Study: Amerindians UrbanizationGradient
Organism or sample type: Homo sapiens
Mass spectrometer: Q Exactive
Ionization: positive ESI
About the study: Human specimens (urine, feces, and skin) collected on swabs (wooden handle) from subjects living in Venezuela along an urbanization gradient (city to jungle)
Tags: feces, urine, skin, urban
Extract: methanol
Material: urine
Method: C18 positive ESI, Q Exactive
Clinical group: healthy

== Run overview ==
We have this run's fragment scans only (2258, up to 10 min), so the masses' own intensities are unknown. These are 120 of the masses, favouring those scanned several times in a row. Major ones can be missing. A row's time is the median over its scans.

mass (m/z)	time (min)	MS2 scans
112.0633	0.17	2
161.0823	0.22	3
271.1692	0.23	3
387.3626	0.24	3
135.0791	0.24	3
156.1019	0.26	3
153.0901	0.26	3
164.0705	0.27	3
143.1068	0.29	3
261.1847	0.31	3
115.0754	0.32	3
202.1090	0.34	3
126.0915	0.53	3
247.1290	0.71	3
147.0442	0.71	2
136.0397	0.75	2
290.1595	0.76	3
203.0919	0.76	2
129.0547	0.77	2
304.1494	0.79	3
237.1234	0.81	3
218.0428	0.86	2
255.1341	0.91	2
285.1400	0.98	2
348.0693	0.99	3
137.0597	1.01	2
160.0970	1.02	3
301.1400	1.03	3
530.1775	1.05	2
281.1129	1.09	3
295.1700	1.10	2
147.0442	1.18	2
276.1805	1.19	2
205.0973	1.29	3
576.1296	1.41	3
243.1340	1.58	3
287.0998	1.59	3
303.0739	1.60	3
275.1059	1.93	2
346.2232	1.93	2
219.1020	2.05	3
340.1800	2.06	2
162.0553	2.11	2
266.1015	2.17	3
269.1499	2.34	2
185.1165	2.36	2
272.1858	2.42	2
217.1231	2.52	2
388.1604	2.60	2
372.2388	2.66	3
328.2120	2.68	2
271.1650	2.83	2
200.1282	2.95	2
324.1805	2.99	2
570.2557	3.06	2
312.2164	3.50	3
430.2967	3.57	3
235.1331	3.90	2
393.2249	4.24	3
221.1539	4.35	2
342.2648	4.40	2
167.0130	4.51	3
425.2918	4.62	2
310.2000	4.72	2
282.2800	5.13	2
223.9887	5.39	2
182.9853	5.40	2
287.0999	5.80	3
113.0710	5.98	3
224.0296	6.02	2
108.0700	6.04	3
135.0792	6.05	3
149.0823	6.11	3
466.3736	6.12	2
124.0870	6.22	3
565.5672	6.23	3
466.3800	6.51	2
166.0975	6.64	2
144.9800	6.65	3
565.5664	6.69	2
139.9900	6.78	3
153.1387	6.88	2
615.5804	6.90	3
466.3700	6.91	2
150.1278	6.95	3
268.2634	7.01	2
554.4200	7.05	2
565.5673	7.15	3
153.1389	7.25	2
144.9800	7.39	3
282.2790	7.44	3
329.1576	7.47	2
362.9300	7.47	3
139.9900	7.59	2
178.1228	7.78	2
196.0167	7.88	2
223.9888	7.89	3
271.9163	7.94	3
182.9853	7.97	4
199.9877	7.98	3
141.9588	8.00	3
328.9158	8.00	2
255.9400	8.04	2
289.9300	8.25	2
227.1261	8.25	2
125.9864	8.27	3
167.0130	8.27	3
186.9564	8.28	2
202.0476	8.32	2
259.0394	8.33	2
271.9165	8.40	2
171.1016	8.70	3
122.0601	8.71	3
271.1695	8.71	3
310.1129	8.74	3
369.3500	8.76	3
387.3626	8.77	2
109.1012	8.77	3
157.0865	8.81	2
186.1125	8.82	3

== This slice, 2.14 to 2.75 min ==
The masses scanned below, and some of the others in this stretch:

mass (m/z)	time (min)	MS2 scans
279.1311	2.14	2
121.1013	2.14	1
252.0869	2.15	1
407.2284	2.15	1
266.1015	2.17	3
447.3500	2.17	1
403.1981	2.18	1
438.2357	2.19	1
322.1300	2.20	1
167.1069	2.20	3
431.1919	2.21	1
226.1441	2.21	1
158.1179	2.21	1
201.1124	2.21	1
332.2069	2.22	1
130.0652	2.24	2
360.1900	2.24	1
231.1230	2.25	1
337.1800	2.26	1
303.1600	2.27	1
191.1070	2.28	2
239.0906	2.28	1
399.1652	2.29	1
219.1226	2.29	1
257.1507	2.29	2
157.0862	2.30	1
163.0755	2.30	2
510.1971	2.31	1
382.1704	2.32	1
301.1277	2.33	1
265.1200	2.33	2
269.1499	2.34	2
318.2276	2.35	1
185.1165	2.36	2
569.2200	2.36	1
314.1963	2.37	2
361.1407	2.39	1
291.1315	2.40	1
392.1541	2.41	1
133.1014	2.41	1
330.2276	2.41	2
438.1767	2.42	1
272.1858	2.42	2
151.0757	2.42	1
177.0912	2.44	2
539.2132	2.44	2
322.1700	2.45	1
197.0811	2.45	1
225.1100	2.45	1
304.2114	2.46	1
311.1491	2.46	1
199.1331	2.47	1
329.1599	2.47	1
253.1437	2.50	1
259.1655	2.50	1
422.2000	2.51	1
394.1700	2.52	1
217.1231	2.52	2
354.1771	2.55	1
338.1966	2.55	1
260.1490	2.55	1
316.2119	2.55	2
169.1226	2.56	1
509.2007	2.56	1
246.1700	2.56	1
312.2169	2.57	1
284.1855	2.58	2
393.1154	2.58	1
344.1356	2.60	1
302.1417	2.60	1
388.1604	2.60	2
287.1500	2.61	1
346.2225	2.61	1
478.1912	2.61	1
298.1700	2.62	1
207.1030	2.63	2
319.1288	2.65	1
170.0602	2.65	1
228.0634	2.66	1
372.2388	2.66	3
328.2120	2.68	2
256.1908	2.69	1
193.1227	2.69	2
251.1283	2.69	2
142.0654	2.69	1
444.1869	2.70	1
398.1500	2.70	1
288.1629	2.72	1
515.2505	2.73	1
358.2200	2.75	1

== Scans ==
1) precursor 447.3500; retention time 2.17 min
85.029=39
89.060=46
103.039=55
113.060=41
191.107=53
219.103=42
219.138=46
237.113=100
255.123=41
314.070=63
Low-mass fragments fit 103.039 C4H7O3+, 89.060 C4H9O2+, 85.029 C4H5O2+. Formula: undetermined. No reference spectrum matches.

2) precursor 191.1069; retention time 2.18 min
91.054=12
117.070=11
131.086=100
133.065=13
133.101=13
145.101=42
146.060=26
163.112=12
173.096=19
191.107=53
Composition C12H15O2+; not identified further. Estimated probability 1.00.
Peak formulas, by exact mass: 91.054 = C7H7+; 117.070 = C9H9+ (C3H6O2 lost); 131.086 = C10H11+ (C2H4O2 lost); 133.065 = C9H9O+ (C3H6O lost); 133.101 = C10H13+ (C2H2O2 lost); 145.101 = C11H13+ (CH2O2 lost); 163.112 = C11H15O+ (CO lost); 173.096 = C12H13O+ (H2O lost); 191.107 = C12H15O2+ (precursor)

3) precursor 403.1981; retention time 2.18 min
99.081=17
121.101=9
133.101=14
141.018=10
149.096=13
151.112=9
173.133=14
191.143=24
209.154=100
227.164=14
C19H31O9+; most likely C19H30O9 as [M+H]+. No structure assigned. Estimated probability 0.88.
Peak formulas, by exact mass: 99.081 = C6H11O+; 121.101 = C9H13+; 133.101 = C10H13+; 141.018 = C6H5O4+; 149.096 = C10H13O+; 151.112 = C10H15O+; 173.133 = C13H17+; 191.143 = C13H19O+; 209.154 = C13H21O2+; 227.164 = C13H23O3+

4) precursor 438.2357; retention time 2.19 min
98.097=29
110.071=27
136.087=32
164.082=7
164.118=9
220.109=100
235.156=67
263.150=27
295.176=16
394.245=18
Losses from the precursor: CO2 to 394.245, C8H13NO5 to 235.156. Low-mass fragments fit 98.097 C6H12N+. Formula: undetermined. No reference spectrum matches.

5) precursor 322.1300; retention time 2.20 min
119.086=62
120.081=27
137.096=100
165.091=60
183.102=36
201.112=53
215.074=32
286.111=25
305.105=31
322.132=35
C13H24NO6S+; most likely C13H23NO6S as [M+H]+. No structure assigned. Estimated probability 0.99. Likely class: Carboxylic acids and derivatives.
Chance of each structure for C13H23NO6S [M+H]+: NC(CSC(CCCCCCC(=O)O)CC(=O)O)C(=O)O (in silico) 0.13; none of these 0.87
Peak formulas, by exact mass: 119.086 = C9H11+; 120.081 = C8H10N+; 137.096 = C9H13O+; 165.091 = C10H13O2+; 183.102 = C10H15O3+; 201.112 = C10H17O4+; 215.074 = C10H15O3S+; 286.111 = C13H20NO4S+ (2 H2O lost); 305.105 = C13H21O6S+ (NH3 lost); 322.132 = C13H24NO6S+ (precursor)

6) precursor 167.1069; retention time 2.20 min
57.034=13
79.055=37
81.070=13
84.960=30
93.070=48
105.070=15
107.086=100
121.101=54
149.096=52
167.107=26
Formula only (level 4): ion C10H15O2+; adduct uncertain.
Peak formulas, by exact mass: 57.034 = C3H5O+; 79.055 = C6H7+ (C4H8O2 lost); 81.070 = C6H9+ (C4H6O2 lost); 93.070 = C7H9+ (C3H6O2 lost); 105.070 = C8H9+ (C2H6O2 lost); 107.086 = C8H11+ (C2H4O2 lost); 121.101 = C9H13+ (CH2O2 lost); 149.096 = C10H13O+ (H2O lost); 167.107 = C10H15O2+ (precursor)

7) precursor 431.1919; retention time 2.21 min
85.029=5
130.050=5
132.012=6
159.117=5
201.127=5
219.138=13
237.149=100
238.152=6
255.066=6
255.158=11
C20H31O10+; most likely C20H30O10 as [M+H]+. No structure assigned. Estimated probability 0.86.
Peak formulas, by exact mass: 85.029 = C4H5O2+; 159.117 = C12H15+; 201.127 = C14H17O+; 219.138 = C14H19O2+; 237.149 = C14H21O3+; 255.158 = C14H23O4+

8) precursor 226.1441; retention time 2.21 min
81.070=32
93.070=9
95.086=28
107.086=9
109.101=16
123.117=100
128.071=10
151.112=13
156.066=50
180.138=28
C12H20NO3+; most likely C12H19NO3 as [M+H]+. No structure assigned. Estimated probability 0.92. Likely class: Carboxylic acids and derivatives.
Peak formulas, by exact mass: 81.070 = C6H9+; 93.070 = C7H9+; 95.086 = C7H11+; 107.086 = C8H11+; 109.101 = C8H13+; 123.117 = C9H15+; 128.071 = C6H10NO2+ (C6H10O lost); 151.112 = C10H15O+ (C2H5NO2 lost); 156.066 = C7H10NO3+ (C5H10 lost); 180.138 = C11H18NO+ (CH2O2 lost)

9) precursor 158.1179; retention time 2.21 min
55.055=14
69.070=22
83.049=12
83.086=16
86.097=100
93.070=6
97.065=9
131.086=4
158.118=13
Composition C8H16NO2+; not identified further. Estimated probability 0.99.
Chance of each structure for C8H15NO2 [M+H]+: 4-amino-5-methylheptane-2,3-dione, CCC(C)C(N)C(=O)C(C)=O 0.10; none of these 0.90
Peak formulas, by exact mass: 55.055 = C4H7+; 69.070 = C5H9+ (C3H7NO2 lost); 83.049 = C5H7O+ (C3H9NO lost); 83.086 = C6H11+ (C2H5NO2 lost); 86.097 = C5H12N+ (C3H4O2 lost); 93.070 = C7H9+; 97.065 = C6H9O+ (C2H7NO lost); 158.118 = C8H16NO2+ (precursor)

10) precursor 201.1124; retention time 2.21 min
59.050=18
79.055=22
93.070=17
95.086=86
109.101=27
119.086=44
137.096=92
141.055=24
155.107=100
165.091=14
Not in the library, but it fragments like Heptylmalonic acid (CCCCCCCC(C(=O)O)C(=O)O) offset by -2.0157 = -H2. Ion C10H17O4+, neutral C10H16O4. The formula is firmer than the structure.
Peak formulas, by exact mass: 79.055 = C6H7+; 93.070 = C7H9+; 95.086 = C7H11+; 109.101 = C8H13+ (C2H4O4 lost); 119.086 = C9H11+; 137.096 = C9H13O+ (CH2O2 + H2O lost); 155.107 = C9H15O2+ (CH2O2 lost)

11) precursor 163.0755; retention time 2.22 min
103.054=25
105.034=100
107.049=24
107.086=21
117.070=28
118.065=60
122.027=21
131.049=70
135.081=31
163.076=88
C10H11O2+; most likely C10H10O2 as [M+H]+. No structure assigned. Estimated probability 0.75.
Chance of each structure for C10H10O2 [M+H]+: Benzoylacetone, CC(=O)CC(=O)c1ccccc1 0.05; 6-methyl-4,5-dihydroindene-1,3-dione, CC1=CC2=C(CC1)C(=O)CC2=O 0.05; 7-methyl-3a,4-dihydroindene-1,3-dione, CC1=C2C(=O)CC(=O)C2CC=C1 0.04; none of these 0.86
Peak formulas, by exact mass: 103.054 = C8H7+ (C2H4O2 lost); 105.034 = C7H5O+ (C3H6O lost); 107.049 = C7H7O+ (C3H4O lost); 107.086 = C8H11+ (C2O2 lost); 117.070 = C9H9+ (CH2O2 lost); 131.049 = C9H7O+ (CH4O lost); 135.081 = C9H11O+ (CO lost); 163.076 = C10H11O2+ (precursor)

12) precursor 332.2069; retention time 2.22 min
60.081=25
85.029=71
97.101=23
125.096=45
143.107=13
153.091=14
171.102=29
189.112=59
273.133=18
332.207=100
CAR 9:1;O2, C16H29NO6, [M+H]+; acylcarnitine by its class-specific fragments.
Peak formulas, by exact mass: 60.081 = C3H10N+; 85.029 = C4H5O2+; 97.101 = C7H13+; 125.096 = C8H13O+; 143.107 = C8H15O2+; 153.091 = C9H13O2+; 171.102 = C9H15O3+; 189.112 = C9H17O4+; 273.133 = C13H21O6+ (C3H9N lost); 332.207 = C16H30NO6+ (precursor)

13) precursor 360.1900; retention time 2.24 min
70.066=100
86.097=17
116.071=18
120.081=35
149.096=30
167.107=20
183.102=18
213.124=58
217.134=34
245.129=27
[M+H]+ of C19H25N3O4; probably Phe-Pro-Pro, NC(Cc1ccccc1)C(=O)N1CCCC1C(=O)N1CCCC1C(=O)O or a near isomer. Estimated probability 0.74. Likely class: Polypeptides.
Peak formulas, by exact mass: 70.066 = C4H8N+; 86.097 = C5H12N+; 116.071 = C5H10NO2+; 120.081 = C8H10N+; 149.096 = C10H13O+; 167.107 = C10H15O2+; 183.102 = C10H15O3+; 213.124 = C10H17N2O3+; 217.134 = C13H17N2O+; 245.129 = C14H17N2O2+

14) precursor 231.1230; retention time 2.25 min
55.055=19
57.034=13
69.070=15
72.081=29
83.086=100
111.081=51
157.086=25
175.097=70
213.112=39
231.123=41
C11H19O5+; most likely C11H18O5 as [M+H]+. No structure assigned. Estimated probability 0.86.
Chance of each structure for C11H18O5 [M+H]+: 8-(oxiran-2-ylmethoxy)-8-oxooctanoic acid, O=C(O)CCCCCCC(=O)OCC1CO1 0.28; none of these 0.72
Peak formulas, by exact mass: 55.055 = C4H7+; 57.034 = C3H5O+; 69.070 = C5H9+; 83.086 = C6H11+; 111.081 = C7H11O+; 157.086 = C8H13O3+ (C3H6O2 lost); 175.097 = C8H15O4+ (C3H4O lost); 213.112 = C11H17O4+ (H2O lost); 231.123 = C11H19O5+ (precursor)

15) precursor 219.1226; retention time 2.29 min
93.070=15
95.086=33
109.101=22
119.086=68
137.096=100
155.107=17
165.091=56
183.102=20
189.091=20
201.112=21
Tentatively 4-hydroxydecanedioic acid, O=C(O)CCCCCC(O)CCC(=O)O or a related isomer (C10H18O5, [M+H]+). Estimated probability 0.66. Likely class: Hydroxy acids and derivatives.
Peak formulas, by exact mass: 93.070 = C7H9+; 95.086 = C7H11+; 109.101 = C8H13+; 119.086 = C9H11+; 137.096 = C9H13O+; 155.107 = C9H15O2+ (CH2O2 + H2O lost); 165.091 = C10H13O2+ (3 H2O lost); 183.102 = C10H15O3+ (2 H2O lost); 201.112 = C10H17O4+ (H2O lost)

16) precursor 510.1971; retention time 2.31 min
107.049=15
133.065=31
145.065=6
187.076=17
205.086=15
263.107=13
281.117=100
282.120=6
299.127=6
C24H32NO11+; most likely C24H28O11 as [M+NH4]+. No structure assigned. Estimated probability 0.98. Likely class: Lignan glycosides.
Peak formulas, by exact mass: 107.049 = C7H7O+; 133.065 = C9H9O+; 145.065 = C10H9O+; 187.076 = C12H11O2+; 205.086 = C12H13O3+; 263.107 = C18H15O2+; 281.117 = C18H17O3+; 299.127 = C18H19O4+

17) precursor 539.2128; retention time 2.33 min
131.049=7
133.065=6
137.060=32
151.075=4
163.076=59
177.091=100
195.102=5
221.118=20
Composition C26H35O12+; not identified further. Estimated probability 0.99.
Peak formulas, by exact mass: 131.049 = C9H7O+; 133.065 = C9H9O+; 137.060 = C8H9O2+; 151.075 = C9H11O2+; 163.076 = C10H11O2+; 177.091 = C11H13O2+; 195.102 = C11H15O3+; 221.118 = C13H17O3+

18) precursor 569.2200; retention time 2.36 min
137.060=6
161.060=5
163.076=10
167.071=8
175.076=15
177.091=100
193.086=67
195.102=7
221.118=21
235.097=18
Formula candidates: C22H37N2O15+, score 0.33. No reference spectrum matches.

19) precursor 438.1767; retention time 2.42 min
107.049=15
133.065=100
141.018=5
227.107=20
C21H28NO9+; most likely C21H24O9 as [M+NH4]+. No structure assigned. Estimated probability 0.99.
Peak formulas, by exact mass: 107.049 = C7H7O+; 133.065 = C9H9O+; 141.018 = C6H5O4+; 227.107 = C15H15O2+

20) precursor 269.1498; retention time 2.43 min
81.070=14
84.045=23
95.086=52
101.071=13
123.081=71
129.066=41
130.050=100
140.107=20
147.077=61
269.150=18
C13H21N2O4+; most likely C13H20N2O4 as [M+H]+. No structure assigned. Estimated probability 0.75. Likely class: Carboxylic acids and derivatives.
Peak formulas, by exact mass: 81.070 = C6H9+; 84.045 = C4H6NO+; 95.086 = C7H11+; 101.071 = C4H9N2O+; 123.081 = C8H11O+; 129.066 = C5H9N2O2+; 130.050 = C5H8NO3+; 140.107 = C8H14NO+; 147.077 = C5H11N2O3+; 269.150 = C13H21N2O4+ (precursor)

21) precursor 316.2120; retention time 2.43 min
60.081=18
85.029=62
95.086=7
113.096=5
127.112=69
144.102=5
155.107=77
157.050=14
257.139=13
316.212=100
Level 3: CAR 9:1;O | C16H29NO5 | [M+H]+.
Peak formulas, by exact mass: 60.081 = C3H10N+; 85.029 = C4H5O2+; 95.086 = C7H11+; 113.096 = C7H13O+; 127.112 = C8H15O+; 144.102 = C7H14NO2+; 155.107 = C9H15O2+; 157.050 = C7H9O4+; 257.139 = C13H21O5+ (C3H9N lost); 316.212 = C16H30NO5+ (precursor)

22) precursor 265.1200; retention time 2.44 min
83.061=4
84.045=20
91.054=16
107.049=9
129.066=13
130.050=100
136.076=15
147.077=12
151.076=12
Level 3: C13H16N2O4 | [M+H]+ | Phenylacetylglutamine or isomer | NC(=O)CCC(NC(=O)Cc1ccccc1)C(=O)O. Class: Carboxylic acids and derivatives.
Peak formulas, by exact mass: 83.061 = C4H7N2+; 84.045 = C4H6NO+; 91.054 = C7H7+; 129.066 = C5H9N2O2+; 130.050 = C5H8NO3+; 136.076 = C8H10NO+; 147.077 = C5H11N2O3+

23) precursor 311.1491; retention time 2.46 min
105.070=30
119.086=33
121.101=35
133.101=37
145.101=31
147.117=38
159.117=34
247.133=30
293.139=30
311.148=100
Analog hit: Verrucarol | CC1=CC2OC3CC(O)C(C)(C2(CO)CC1)C31CO1 | [M+H]+ | delta +43.9898 | +CO2. Likely C16H22O6, observed as [M+H]+. Treat the relationship as a lead only.
Peak formulas, by exact mass: 105.070 = C8H9+; 119.086 = C9H11+; 121.101 = C9H13+; 133.101 = C10H13+; 145.101 = C11H13+; 147.117 = C11H15+; 159.117 = C12H15+; 247.133 = C15H19O3+ (CH2O2 + H2O lost); 293.139 = C16H21O5+ (H2O lost); 311.148 = C16H23O6+ (precursor)

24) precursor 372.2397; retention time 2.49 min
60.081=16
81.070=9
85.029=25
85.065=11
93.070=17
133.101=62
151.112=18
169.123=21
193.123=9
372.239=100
Lipid: CAR 12:2;O2 (C19H33NO6, [M+H]+).
Peak formulas, by exact mass: 60.081 = C3H10N+; 81.070 = C6H9+; 85.029 = C4H5O2+; 85.065 = C5H9O+; 93.070 = C7H9+; 133.101 = C10H13+; 151.112 = C10H15O+; 169.123 = C10H17O2+; 193.123 = C12H17O2+; 372.239 = C19H34NO6+ (precursor)

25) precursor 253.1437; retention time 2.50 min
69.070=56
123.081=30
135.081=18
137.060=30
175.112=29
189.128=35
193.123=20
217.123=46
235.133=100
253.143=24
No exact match. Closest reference: 14-Hydroxy-Parthenolide, C=C1C(=O)OC2C1CCC(CO)=CCCC1(C)OC21 ([M+H]+ 265.1434), shifted by -12.0000 (-C). Formula C14H20O4, [M+H]+. The formula is firmer than the structure.
Peak formulas, by exact mass: 69.070 = C5H9+; 123.081 = C8H11O+; 135.081 = C9H11O+; 137.060 = C8H9O2+; 175.112 = C12H15O+ (C2H6O3 lost); 189.128 = C13H17O+ (CH2O2 + H2O lost); 193.123 = C12H17O2+ (C2H4O2 lost); 217.123 = C14H17O2+ (2 H2O lost); 235.133 = C14H19O3+ (H2O lost); 253.143 = C14H21O4+ (precursor)

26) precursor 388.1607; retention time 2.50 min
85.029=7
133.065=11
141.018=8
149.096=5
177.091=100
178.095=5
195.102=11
C17H26NO9+; most likely C17H22O9 as [M+NH4]+. No structure assigned. Estimated probability 0.99.
Peak formulas, by exact mass: 85.029 = C4H5O2+; 133.065 = C9H9O+; 141.018 = C6H5O4+; 149.096 = C10H13O+; 177.091 = C11H13O2+; 195.102 = C11H15O3+

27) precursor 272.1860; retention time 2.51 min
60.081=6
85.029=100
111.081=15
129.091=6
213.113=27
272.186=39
Fragments are those of a acylcarnitine. Mass fits CAR 7:1, C14H25NO4, as [M+H]+. The chain is known only by its carbons and double bonds.
Peak formulas, by exact mass: 60.081 = C3H10N+; 85.029 = C4H5O2+; 111.081 = C7H11O+; 129.091 = C7H13O2+; 213.113 = C11H17O4+ (C3H9N lost); 272.186 = C14H26NO4+ (precursor)

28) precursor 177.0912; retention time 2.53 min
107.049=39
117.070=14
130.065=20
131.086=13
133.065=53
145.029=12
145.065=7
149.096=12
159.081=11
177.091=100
Composition C11H13O2+; not identified further. Estimated probability 1.00.
Peak formulas, by exact mass: 107.049 = C7H7O+ (C4H6O lost); 117.070 = C9H9+ (C2H4O2 lost); 131.086 = C10H11+ (CH2O2 lost); 133.065 = C9H9O+ (C2H4O lost); 145.065 = C10H9O+ (CH4O lost); 149.096 = C10H13O+ (CO lost); 159.081 = C11H11O+ (H2O lost); 177.091 = C11H13O2+ (precursor)

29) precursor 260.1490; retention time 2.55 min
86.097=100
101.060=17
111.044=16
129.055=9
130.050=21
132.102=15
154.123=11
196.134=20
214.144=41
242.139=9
Level 3: related to the [M+H]+ ion of 3-hydroxypentanoyl leucine, CCC(O)CC(=O)NC(CC(C)C)C(=O)O, with +CO (+27.9949 Da). That gives C12H21NO5 ([M+H]+). The formula is firmer than the structure.
Peak formulas, by exact mass: 86.097 = C5H12N+; 101.060 = C5H9O2+; 111.044 = C6H7O2+; 129.055 = C6H9O3+; 132.102 = C6H14NO2+; 196.134 = C11H18NO2+ (CH2O2 + H2O lost); 214.144 = C11H20NO3+ (CH2O2 lost); 242.139 = C12H20NO4+ (H2O lost)

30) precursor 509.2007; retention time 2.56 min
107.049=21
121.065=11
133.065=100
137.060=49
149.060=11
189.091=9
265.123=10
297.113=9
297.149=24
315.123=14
C25H33O11+; most likely C25H32O11 as [M+H]+. No structure assigned. Estimated probability 0.96.
Peak formulas, by exact mass: 107.049 = C7H7O+; 121.065 = C8H9O+; 133.065 = C9H9O+; 137.060 = C8H9O2+; 149.060 = C9H9O2+; 189.091 = C12H13O2+; 265.123 = C18H17O2+; 297.113 = C18H17O4+; 297.149 = C19H21O3+; 315.123 = C18H19O5+

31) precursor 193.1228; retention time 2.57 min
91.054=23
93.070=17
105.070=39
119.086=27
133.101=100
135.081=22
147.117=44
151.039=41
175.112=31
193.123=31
Composition C12H17O2+; not identified further. Possibly formed in the source. Estimated probability 1.00.
Peak formulas, by exact mass: 91.054 = C7H7+; 93.070 = C7H9+; 105.070 = C8H9+ (C4H8O2 lost); 119.086 = C9H11+ (C3H6O2 lost); 133.101 = C10H13+ (C2H4O2 lost); 135.081 = C9H11O+ (C3H6O lost); 147.117 = C11H15+ (CH2O2 lost); 175.112 = C12H15O+ (H2O lost); 193.123 = C12H17O2+ (precursor)

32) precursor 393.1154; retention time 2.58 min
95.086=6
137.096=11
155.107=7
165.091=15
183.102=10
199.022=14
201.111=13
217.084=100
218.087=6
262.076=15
Appears at about the same time as scan 26, and the two masses fit one molecule, C17H22O9, as [M+NH4]+ there and [M+Na]+ here. That would make the ion C17H22NaO9+.
Peak formulas, by exact mass: 95.086 = C7H11+; 137.096 = C9H13O+; 155.107 = C9H15O2+; 165.091 = C10H13O2+; 183.102 = C10H15O3+; 199.022 = C6H8NaO6+; 217.084 = C11H14NaO3+

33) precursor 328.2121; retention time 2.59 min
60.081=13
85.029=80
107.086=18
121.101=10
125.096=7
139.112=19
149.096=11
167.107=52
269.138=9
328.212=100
CAR 10:2;O, C17H29NO5, [M+H]+; acylcarnitine by its class-specific fragments.
Peak formulas, by exact mass: 60.081 = C3H10N+; 85.029 = C4H5O2+; 107.086 = C8H11+; 121.101 = C9H13+; 125.096 = C8H13O+; 139.112 = C9H15O+; 149.096 = C10H13O+; 167.107 = C10H15O2+; 269.138 = C14H21O5+ (C3H9N lost); 328.212 = C17H30NO5+ (precursor)

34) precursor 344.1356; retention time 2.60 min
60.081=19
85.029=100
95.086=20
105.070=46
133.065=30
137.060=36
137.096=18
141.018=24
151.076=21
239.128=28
C15H22NO8+; most likely C15H18O8 as [M+NH4]+. No structure assigned. Estimated probability 0.92. Likely class: Organooxygen compounds.
Chance of each structure for C15H18O8 [M+NH4]+: 4-vinylguaiacol glucuronide, C=Cc1ccc(OC2OC(C(=O)O)C(O)C(O)C2O)c(OC)c1 0.21; none of these 0.79
Peak formulas, by exact mass: 85.029 = C4H5O2+; 95.086 = C7H11+; 105.070 = C8H9+; 133.065 = C9H9O+; 137.060 = C8H9O2+; 137.096 = C9H13O+; 141.018 = C6H5O4+; 151.076 = C9H11O2+; 239.128 = C13H19O4+

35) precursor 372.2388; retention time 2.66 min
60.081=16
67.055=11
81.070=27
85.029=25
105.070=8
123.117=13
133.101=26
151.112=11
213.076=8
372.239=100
CAR 12:2;O2, C19H33NO6, [M+H]+; acylcarnitine by its class-specific fragments.
Peak formulas, by exact mass: 60.081 = C3H10N+; 67.055 = C5H7+; 81.070 = C6H9+; 85.029 = C4H5O2+; 105.070 = C8H9+; 123.117 = C9H15+; 133.101 = C10H13+; 151.112 = C10H15O+; 213.076 = C10H13O5+; 372.239 = C19H34NO6+ (precursor)

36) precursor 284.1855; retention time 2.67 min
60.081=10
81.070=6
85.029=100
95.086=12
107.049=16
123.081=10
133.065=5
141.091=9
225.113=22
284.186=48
acylcarnitine; CAR 8:2; C15H25NO4; [M+H]+. Double-bond position and branching are not determined.
Peak formulas, by exact mass: 60.081 = C3H10N+; 81.070 = C6H9+; 85.029 = C4H5O2+; 95.086 = C7H11+; 107.049 = C7H7O+; 123.081 = C8H11O+; 133.065 = C9H9O+; 141.091 = C8H13O2+; 225.113 = C12H17O4+ (C3H9N lost); 284.186 = C15H26NO4+ (precursor)

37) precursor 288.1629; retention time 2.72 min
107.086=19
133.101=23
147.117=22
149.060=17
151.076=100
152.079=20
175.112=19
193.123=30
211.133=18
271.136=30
The ion is best explained as C14H26NO3S+.
Peak formulas, by exact mass: 107.086 = C8H11+; 133.101 = C10H13+; 147.117 = C11H15+; 149.060 = C9H9O2+; 151.076 = C9H11O2+; 175.112 = C12H15O+; 193.123 = C12H17O2+; 211.133 = C12H19O3+ (C2H7NS lost); 271.136 = C14H23O3S+ (NH3 lost)

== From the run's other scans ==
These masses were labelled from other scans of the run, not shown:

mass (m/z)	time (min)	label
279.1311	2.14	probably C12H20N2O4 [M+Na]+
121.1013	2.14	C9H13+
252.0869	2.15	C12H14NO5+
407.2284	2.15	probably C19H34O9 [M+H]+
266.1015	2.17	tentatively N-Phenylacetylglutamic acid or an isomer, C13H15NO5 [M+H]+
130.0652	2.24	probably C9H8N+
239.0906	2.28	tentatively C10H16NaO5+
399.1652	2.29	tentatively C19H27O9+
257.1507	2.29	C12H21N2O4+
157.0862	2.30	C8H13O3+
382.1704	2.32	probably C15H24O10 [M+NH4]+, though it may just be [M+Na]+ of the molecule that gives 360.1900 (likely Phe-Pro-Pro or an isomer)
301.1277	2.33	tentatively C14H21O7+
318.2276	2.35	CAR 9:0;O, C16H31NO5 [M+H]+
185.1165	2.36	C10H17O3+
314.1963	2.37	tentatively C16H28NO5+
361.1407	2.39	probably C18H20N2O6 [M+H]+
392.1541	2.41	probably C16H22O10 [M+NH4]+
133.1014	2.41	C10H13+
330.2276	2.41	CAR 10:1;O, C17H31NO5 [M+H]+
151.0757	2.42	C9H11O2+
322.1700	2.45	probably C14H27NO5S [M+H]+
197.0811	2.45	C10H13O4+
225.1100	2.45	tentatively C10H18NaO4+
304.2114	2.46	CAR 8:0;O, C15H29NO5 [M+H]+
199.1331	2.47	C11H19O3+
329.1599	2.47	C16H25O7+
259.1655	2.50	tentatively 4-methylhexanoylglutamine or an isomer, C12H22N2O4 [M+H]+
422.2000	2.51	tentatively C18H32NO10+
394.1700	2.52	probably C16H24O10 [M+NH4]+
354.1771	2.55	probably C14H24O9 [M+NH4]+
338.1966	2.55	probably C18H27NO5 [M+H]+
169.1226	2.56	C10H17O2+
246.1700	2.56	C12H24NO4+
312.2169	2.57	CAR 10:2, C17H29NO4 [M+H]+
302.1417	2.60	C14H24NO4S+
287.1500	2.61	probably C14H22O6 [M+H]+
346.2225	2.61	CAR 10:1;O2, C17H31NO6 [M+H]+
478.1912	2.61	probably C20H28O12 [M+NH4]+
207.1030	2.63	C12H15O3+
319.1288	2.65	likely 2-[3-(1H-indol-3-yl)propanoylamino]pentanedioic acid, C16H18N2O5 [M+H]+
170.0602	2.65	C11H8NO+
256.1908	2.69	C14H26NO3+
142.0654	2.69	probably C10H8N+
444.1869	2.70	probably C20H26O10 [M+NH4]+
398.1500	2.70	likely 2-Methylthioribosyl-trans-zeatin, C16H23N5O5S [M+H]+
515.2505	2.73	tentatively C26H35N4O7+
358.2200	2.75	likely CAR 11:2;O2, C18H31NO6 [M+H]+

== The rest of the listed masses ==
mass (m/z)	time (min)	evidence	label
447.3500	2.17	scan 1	not assigned
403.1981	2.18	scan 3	probably C19H30O9 [M+H]+
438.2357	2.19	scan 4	not assigned
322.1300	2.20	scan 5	probably C13H23NO6S [M+H]+
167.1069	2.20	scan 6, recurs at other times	C10H15O2+ (perhaps background, or a peak's tail)
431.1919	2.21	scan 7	probably C20H30O10 [M+H]+
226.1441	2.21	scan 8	probably C12H19NO3 [M+H]+
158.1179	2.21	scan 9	C8H16NO2+
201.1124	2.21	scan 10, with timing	probably [M+H-H2O]+ of the molecule that gives 219.1226 (tentatively 4-hydroxydecanedioic acid or an isomer)
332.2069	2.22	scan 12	CAR 9:1;O2, C16H29NO6 [M+H]+
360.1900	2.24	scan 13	likely Phe-Pro-Pro or an isomer, C19H25N3O4 [M+H]+
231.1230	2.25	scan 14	probably C11H18O5 [M+H]+
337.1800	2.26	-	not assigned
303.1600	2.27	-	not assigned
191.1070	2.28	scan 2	C12H15O2+
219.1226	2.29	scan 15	tentatively 4-hydroxydecanedioic acid or an isomer, C10H18O5 [M+H]+
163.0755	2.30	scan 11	probably C10H10O2 [M+H]+
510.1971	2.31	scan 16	probably C24H28O11 [M+NH4]+
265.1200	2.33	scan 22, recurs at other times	tentatively Phenylacetylglutamine or an isomer, C13H16N2O4 [M+H]+ (perhaps background, or a peak's tail)
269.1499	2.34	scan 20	probably C13H20N2O4 [M+H]+
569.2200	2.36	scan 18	not assigned
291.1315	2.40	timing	probably [M+Na]+ of the molecule that gives 269.1499 (C13H20N2O4)
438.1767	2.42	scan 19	probably C21H24O9 [M+NH4]+
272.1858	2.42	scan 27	CAR 7:1, C14H25NO4 [M+H]+
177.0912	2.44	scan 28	C11H13O2+
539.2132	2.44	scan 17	C26H35O12+
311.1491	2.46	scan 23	probably C16H22O6 [M+H]+
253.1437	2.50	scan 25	probably C14H20O4 [M+H]+
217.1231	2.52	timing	probably [M+H-2H2O]+ of the molecule that gives 253.1437 (C14H20O4)
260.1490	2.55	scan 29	probably C12H21NO5 [M+H]+
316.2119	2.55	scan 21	CAR 9:1;O, C16H29NO5 [M+H]+
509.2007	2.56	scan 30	probably C25H32O11 [M+H]+
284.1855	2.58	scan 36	CAR 8:2, C15H25NO4 [M+H]+
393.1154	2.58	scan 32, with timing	probably [M+Na]+ of the molecule that gives 388.1604 (C17H22O9)
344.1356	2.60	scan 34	probably C15H18O8 [M+NH4]+
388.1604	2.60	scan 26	probably C17H22O9 [M+NH4]+
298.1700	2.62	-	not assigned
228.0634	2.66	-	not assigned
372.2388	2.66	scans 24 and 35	CAR 12:2;O2, C19H33NO6 [M+H]+
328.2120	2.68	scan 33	CAR 10:2;O, C17H29NO5 [M+H]+
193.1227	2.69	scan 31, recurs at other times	C12H17O2+ (perhaps background, or a peak's tail)
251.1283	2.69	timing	probably [M+H-2H2O]+ of the molecule that gives 287.1500 (C14H22O6)
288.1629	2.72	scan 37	C14H26NO3S+

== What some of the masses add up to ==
- At 2.29 min, 2 masses probably come from one molecule, tentatively 4-hydroxydecanedioic acid or an isomer (C10H18O5): 219.1226 [M+H]+ and 201.1124 [M+H-H2O]+.
- At 2.34 min, 2 masses probably come from one molecule, C13H20N2O4: 269.1499 [M+H]+ and 291.1315 [M+Na]+.
- At 2.50 min, 2 masses probably come from one molecule, C14H20O4: 253.1437 [M+H]+ and 217.1231 [M+H-2H2O]+.
- At 2.60 min, 2 masses probably come from one molecule, C17H22O9: 388.1604 [M+NH4]+ and 393.1154 [M+Na]+.
- At 2.61 min, 2 masses probably come from one molecule, C14H22O6: 287.1500 [M+H]+ and 251.1283 [M+H-2H2O]+.